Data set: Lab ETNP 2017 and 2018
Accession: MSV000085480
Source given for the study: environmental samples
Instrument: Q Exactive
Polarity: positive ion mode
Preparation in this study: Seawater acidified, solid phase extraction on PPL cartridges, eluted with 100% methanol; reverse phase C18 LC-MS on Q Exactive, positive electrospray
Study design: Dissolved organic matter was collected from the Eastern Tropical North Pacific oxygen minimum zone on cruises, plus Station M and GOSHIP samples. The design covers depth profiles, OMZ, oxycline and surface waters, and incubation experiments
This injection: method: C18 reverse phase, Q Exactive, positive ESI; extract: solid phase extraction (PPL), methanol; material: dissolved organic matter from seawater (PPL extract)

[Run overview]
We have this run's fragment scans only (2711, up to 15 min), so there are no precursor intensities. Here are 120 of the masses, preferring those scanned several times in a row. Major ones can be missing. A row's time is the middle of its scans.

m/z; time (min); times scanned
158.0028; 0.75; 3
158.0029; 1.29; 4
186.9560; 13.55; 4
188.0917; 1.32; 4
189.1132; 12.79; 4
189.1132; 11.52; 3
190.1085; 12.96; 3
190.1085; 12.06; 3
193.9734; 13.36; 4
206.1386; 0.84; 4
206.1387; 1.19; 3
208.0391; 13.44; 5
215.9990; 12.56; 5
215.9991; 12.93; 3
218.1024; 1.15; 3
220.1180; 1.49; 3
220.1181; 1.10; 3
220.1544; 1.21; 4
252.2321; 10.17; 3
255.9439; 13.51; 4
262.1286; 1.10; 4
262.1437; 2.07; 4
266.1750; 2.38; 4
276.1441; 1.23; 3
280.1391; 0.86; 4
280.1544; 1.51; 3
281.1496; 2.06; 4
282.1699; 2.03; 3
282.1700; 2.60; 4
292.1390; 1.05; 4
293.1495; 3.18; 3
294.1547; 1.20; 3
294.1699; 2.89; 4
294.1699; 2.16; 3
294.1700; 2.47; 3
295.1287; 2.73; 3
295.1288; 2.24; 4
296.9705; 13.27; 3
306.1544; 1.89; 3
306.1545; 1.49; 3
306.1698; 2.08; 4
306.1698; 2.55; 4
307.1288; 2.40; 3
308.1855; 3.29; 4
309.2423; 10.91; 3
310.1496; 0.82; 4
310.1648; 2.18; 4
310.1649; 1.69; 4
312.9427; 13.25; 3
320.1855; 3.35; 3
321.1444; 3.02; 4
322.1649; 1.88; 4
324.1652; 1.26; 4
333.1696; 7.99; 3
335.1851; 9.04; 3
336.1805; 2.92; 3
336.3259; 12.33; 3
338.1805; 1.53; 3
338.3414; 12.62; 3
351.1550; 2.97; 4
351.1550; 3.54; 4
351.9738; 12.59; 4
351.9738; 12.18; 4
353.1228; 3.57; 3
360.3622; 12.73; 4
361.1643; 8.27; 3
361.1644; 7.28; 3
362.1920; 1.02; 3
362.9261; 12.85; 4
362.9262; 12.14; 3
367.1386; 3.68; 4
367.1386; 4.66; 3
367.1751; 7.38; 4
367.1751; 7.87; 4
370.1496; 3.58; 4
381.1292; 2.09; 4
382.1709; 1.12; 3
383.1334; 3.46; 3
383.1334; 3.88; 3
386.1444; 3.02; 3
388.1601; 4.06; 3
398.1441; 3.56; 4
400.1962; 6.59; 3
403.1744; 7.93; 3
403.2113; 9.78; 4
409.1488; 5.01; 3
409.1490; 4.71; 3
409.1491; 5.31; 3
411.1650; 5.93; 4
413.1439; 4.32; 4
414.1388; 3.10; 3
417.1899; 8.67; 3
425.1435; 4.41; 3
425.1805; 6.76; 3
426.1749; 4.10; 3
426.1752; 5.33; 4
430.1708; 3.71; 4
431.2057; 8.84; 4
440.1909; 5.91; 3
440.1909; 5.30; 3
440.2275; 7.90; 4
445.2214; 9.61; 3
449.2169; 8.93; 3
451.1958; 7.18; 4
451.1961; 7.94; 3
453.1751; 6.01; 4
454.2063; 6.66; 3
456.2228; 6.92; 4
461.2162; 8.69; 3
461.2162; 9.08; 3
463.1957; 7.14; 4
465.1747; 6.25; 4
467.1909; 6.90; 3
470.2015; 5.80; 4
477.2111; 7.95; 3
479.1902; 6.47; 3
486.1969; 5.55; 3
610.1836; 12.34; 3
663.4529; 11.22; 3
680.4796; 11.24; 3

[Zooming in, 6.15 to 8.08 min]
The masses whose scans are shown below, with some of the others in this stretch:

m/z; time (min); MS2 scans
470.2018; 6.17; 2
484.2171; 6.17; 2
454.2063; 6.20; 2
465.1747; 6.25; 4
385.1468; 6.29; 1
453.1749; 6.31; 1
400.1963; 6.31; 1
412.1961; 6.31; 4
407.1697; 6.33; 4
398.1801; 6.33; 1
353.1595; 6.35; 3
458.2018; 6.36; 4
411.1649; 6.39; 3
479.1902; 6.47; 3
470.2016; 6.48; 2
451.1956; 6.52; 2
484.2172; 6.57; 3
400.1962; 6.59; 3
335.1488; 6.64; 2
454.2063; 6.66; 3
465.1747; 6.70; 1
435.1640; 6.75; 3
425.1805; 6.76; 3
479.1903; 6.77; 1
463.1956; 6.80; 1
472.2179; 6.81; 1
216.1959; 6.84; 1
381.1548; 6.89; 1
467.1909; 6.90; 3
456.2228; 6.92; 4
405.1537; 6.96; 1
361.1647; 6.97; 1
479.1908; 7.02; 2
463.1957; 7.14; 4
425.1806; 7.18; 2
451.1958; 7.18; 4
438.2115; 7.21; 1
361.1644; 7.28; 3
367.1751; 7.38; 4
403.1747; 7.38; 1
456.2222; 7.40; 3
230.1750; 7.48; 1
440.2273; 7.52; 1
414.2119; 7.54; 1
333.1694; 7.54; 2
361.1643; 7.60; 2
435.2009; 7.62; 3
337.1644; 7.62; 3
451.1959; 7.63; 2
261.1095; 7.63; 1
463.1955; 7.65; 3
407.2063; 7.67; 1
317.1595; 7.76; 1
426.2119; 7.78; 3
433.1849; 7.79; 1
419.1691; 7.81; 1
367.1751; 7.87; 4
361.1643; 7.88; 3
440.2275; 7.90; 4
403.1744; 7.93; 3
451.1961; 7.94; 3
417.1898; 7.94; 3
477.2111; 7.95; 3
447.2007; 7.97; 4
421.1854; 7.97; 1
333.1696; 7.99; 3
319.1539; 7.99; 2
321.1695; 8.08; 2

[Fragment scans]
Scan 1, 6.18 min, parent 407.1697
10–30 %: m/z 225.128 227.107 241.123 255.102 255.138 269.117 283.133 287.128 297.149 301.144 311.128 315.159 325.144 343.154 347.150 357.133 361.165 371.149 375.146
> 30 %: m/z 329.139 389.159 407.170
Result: The ion is C21H27O8+. Estimated probability 1.00.

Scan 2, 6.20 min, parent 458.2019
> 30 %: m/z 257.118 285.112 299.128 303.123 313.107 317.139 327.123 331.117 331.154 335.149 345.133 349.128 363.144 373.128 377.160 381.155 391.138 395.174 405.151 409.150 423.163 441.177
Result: C21H32NO10+; most likely C21H28O10 as [M+NH4]+. No structure assigned. Estimated probability 0.96.

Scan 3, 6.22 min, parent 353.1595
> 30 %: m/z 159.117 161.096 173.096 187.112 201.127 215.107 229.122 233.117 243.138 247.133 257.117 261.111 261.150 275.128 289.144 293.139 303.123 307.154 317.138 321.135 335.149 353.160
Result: C18H25O7+; most likely C18H24O7 as [M+H]+. No structure assigned. Estimated probability 0.96.

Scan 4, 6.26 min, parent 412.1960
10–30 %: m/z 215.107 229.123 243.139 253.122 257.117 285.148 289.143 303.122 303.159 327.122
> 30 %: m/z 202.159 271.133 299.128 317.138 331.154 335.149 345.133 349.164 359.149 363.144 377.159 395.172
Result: The ion is C20H30NO8+. Estimated probability 1.00.

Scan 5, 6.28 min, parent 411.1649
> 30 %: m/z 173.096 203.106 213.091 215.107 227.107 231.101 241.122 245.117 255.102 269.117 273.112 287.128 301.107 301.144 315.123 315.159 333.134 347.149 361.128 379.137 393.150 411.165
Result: C20H27O9+; most likely C20H26O9 as [M+H]+. No structure assigned. Estimated probability 0.95.

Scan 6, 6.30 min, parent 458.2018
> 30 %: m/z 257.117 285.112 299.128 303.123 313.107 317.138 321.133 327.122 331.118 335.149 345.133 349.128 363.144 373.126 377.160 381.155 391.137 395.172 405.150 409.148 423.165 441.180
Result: C21H32NO10+; most likely C21H28O10 as [M+NH4]+. No structure assigned. Estimated probability 0.96.

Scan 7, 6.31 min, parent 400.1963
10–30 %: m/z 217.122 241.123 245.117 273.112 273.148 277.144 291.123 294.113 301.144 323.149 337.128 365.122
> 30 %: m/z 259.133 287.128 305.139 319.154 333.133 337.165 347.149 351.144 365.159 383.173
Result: C19H30NO8+; most likely C19H26O8 as [M+NH4]+. No structure assigned. Estimated probability 0.98.

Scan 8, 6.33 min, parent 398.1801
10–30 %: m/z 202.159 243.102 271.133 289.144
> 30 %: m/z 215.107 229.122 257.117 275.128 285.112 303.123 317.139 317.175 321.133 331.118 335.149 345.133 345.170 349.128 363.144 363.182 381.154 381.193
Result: The ion is C19H28NO8+. Estimated probability 1.00.

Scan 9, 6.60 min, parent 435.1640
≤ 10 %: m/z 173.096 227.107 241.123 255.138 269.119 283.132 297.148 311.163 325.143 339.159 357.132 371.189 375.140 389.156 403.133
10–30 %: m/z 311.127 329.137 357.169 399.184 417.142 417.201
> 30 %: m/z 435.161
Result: Reads as calcium adduct ion (CaC16H31N2O9+). Estimated probability 0.51.

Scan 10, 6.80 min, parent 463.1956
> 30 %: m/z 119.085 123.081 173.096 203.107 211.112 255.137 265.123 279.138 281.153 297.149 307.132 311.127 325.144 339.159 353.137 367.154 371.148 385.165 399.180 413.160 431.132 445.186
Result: Losses from the precursor: H2O to 445.186, CH2O2 + H2O to 399.180. C24H31O9+; most likely C24H30O9 as [M+H]+. No structure assigned. Estimated probability 0.71.
Ranked candidates for C24H30O9 [M+H]+: COC(=O)C1CC(OC(C)=O)C(=O)C2C1(C)CCC1C(=O)OC(C(O)c3ccco3)CC12C 15%; Retrocalamin, COC(=O)CC(O)C1(C)CC(=O)C(O)C2(C)C1CCC1(C)C(c3ccoc3)OC(=O)C3OC312 9%; COC(=O)C1CC(OC(C)=O)C(=O)C2C1(C)CCC1C(=O)OC(c3ccoc3CO)CC12C 5%; something else 71%

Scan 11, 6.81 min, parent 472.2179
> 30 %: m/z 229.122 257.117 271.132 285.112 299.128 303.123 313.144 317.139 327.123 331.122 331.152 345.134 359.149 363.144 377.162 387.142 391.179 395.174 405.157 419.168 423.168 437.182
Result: C22H34NO10+; most likely C22H30O10 as [M+NH4]+. No structure assigned.

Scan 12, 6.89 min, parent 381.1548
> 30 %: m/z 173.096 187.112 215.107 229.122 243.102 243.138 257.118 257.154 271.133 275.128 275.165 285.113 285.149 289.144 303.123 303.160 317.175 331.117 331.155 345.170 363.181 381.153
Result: C19H25O8+; most likely C19H24O8 as [M+H]+. No structure assigned. Estimated probability 0.89.

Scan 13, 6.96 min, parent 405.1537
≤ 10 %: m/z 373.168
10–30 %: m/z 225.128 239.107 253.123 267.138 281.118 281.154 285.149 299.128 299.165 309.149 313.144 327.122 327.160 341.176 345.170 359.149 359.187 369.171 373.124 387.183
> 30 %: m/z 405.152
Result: Losses from the precursor: CH2O2 to 359.149. Tentative composition C21H25O8+. May be an in-source fragment. Estimated probability 0.87.

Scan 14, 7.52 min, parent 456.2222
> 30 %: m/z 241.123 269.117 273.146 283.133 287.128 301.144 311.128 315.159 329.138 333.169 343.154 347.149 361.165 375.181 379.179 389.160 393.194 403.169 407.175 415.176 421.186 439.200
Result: C22H34NO9+; most likely C22H30O9 as [M+NH4]+. No structure assigned. Estimated probability 0.95.

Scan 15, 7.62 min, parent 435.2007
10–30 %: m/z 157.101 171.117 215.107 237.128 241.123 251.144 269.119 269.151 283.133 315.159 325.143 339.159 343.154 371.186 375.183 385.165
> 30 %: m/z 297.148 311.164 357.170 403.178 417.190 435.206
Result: C23H31O8+; most likely C23H30O8 as [M+H]+. No structure assigned. Estimated probability 0.94. Likely class: Prenol lipids.

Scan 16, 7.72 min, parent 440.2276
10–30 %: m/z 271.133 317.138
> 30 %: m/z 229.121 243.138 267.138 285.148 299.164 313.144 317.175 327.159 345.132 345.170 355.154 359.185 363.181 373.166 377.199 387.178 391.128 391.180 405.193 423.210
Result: C22H34NO8+; most likely C22H30O8 as [M+NH4]+. No structure assigned. Estimated probability 0.97.

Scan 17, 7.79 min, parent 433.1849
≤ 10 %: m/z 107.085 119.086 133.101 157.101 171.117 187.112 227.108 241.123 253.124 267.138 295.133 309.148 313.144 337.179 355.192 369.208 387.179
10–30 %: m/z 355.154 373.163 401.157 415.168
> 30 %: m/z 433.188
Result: Losses from the precursor: CH2O2 to 387.179, C2H4O2 to 373.163. The ion is C23H29O8+. Estimated probability 1.00.

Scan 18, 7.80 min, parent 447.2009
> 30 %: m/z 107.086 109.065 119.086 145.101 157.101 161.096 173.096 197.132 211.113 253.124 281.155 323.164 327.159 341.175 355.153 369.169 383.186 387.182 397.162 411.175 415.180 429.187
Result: Losses from the precursor: CH2O2 + H2O to 383.186. The ion is C24H31O8+. Estimated probability 0.97.

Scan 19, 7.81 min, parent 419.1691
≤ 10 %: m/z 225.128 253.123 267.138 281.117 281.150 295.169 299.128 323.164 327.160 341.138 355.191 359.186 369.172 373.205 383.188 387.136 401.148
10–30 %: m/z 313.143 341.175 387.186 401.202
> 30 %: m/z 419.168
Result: Tentative composition C22H27O8+. This scan alone may not settle the call. Estimated probability 0.77.

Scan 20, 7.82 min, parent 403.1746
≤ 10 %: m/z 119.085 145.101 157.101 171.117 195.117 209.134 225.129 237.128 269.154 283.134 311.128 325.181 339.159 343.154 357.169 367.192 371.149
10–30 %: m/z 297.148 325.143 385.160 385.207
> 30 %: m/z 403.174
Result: Reads as calcium adduct ion (CaC16H31N2O7+). Estimated probability 0.58.

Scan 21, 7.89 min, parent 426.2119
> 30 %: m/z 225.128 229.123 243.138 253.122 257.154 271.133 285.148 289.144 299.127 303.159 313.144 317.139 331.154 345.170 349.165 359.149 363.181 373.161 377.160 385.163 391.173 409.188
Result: C21H32NO8+; most likely C21H28O8 as [M+NH4]+. No structure assigned. Estimated probability 0.95.

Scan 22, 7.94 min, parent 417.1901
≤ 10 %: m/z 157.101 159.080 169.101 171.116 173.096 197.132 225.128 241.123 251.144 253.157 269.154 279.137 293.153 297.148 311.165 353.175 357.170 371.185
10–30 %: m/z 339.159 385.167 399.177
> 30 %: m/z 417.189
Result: Losses from the precursor: CH2O2 to 371.185, C2H4O2 to 357.170, CH2O2 + H2O to 353.175. Tentative composition C23H29O7+. Estimated probability 0.85.
Ranked candidates for C23H28O7 [M+H]+: COC(=O)C1CC(OC(C)=O)C=C2C1(C)CCC1C(=O)OC(c3ccoc3)CC21C 20%; CC(=O)OCC1=C2C(OC(C)=O)CC(C)C3(CC(c4ccoc4)OC3=O)C2CCC1 3%; something else 77%

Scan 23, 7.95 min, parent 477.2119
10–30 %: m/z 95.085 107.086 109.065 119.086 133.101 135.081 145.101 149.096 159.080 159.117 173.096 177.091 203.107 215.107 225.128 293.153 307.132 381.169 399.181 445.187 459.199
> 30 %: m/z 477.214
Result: The ion is C25H33O9+. Estimated probability 0.97.

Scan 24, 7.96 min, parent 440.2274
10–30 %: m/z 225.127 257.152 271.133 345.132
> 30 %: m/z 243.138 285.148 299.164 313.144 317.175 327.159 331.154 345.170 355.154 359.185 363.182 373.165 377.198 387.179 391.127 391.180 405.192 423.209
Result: C22H34NO8+; most likely C22H30O8 as [M+NH4]+. No structure assigned. Estimated probability 0.95.

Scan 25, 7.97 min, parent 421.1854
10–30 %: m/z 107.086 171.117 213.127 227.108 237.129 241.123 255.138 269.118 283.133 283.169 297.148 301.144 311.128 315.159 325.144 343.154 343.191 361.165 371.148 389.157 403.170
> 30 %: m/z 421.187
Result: Losses from the precursor: C2H4O2 to 361.165, C6H12O6 to 241.123. C22H29O8+; most likely C22H28O8 as [M+H]+. No structure assigned. Estimated probability 0.87.

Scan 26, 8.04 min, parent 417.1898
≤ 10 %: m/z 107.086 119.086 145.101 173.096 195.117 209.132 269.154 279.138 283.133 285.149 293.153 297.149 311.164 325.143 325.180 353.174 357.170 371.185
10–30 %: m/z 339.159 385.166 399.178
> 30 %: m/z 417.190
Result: Losses from the precursor: CH2O2 to 371.185, CH2O2 + H2O to 353.174, C5H8O4 to 285.149. Tentative composition C23H29O7+. Estimated probability 0.78.

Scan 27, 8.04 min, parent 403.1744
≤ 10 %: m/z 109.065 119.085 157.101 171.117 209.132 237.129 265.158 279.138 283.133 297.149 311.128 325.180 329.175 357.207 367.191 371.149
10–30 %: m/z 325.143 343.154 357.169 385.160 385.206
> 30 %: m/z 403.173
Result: Reads as calcium adduct ion (CaC16H31N2O7+). Estimated probability 0.58.

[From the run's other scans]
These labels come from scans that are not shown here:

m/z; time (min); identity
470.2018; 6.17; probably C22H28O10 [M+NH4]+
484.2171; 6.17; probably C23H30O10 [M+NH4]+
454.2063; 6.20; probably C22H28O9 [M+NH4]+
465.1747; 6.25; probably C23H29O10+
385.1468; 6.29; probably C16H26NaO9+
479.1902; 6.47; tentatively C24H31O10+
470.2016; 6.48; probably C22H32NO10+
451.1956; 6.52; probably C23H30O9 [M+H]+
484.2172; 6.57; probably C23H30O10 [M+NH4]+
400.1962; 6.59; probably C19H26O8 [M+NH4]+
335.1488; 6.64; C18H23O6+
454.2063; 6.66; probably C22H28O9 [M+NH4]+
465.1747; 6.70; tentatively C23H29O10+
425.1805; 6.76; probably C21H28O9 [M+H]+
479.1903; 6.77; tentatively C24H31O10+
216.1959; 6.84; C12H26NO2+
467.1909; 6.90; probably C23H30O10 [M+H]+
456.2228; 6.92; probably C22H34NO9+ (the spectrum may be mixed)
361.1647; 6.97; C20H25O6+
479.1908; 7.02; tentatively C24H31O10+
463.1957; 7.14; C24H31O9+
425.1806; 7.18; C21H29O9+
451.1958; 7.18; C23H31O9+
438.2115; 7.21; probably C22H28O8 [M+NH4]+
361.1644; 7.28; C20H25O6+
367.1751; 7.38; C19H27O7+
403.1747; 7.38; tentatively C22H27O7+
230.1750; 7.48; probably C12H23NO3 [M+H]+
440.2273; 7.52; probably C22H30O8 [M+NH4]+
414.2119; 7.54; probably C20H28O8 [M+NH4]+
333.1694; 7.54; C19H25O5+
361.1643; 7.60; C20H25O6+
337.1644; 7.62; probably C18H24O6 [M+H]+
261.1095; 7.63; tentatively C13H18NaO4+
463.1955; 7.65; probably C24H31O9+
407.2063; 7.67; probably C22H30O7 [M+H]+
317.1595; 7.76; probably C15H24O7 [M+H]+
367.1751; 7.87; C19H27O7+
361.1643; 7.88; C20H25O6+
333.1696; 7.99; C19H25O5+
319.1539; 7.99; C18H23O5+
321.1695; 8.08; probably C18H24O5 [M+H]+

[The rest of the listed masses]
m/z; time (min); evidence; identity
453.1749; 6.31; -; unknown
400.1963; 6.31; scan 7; probably C19H26O8 [M+NH4]+
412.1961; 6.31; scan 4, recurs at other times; C20H30NO8+ (perhaps background, or a peak's tail)
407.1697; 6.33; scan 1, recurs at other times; C21H27O8+ (perhaps background, or a peak's tail)
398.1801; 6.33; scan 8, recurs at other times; C19H28NO8+ (perhaps background, or a peak's tail)
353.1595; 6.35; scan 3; probably C18H24O7 [M+H]+
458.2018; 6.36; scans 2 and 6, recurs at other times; probably C21H28O10 [M+NH4]+ (perhaps background, or a peak's tail)
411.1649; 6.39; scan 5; probably C20H26O9 [M+H]+
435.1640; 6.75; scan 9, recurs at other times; probably a calcium adduct ion (perhaps background, or a peak's tail)
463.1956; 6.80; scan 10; probably C24H30O9 [M+H]+
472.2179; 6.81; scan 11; probably C22H30O10 [M+NH4]+
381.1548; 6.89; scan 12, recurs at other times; probably C19H24O8 [M+H]+ (perhaps background, or a peak's tail)
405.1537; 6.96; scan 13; tentatively C21H25O8+
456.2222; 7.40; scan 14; probably C22H30O9 [M+NH4]+
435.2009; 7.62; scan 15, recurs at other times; probably C23H30O8 [M+H]+ (perhaps background, or a peak's tail)
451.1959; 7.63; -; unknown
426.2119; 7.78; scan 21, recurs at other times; probably C21H28O8 [M+NH4]+ (perhaps background, or a peak's tail)
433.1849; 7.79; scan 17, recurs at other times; C23H29O8+ (perhaps background, or a peak's tail)
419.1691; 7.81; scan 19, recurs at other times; tentatively C22H27O8+ (perhaps background, or a peak's tail)
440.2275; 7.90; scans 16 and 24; probably C22H30O8 [M+NH4]+
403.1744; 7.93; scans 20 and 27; probably a calcium adduct ion
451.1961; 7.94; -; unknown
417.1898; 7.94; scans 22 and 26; tentatively C23H29O7+
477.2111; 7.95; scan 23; C25H33O9+
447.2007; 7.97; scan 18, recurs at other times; C24H31O8+ (perhaps background, or a peak's tail)
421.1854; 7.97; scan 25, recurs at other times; probably C22H28O8 [M+H]+ (perhaps background, or a peak's tail)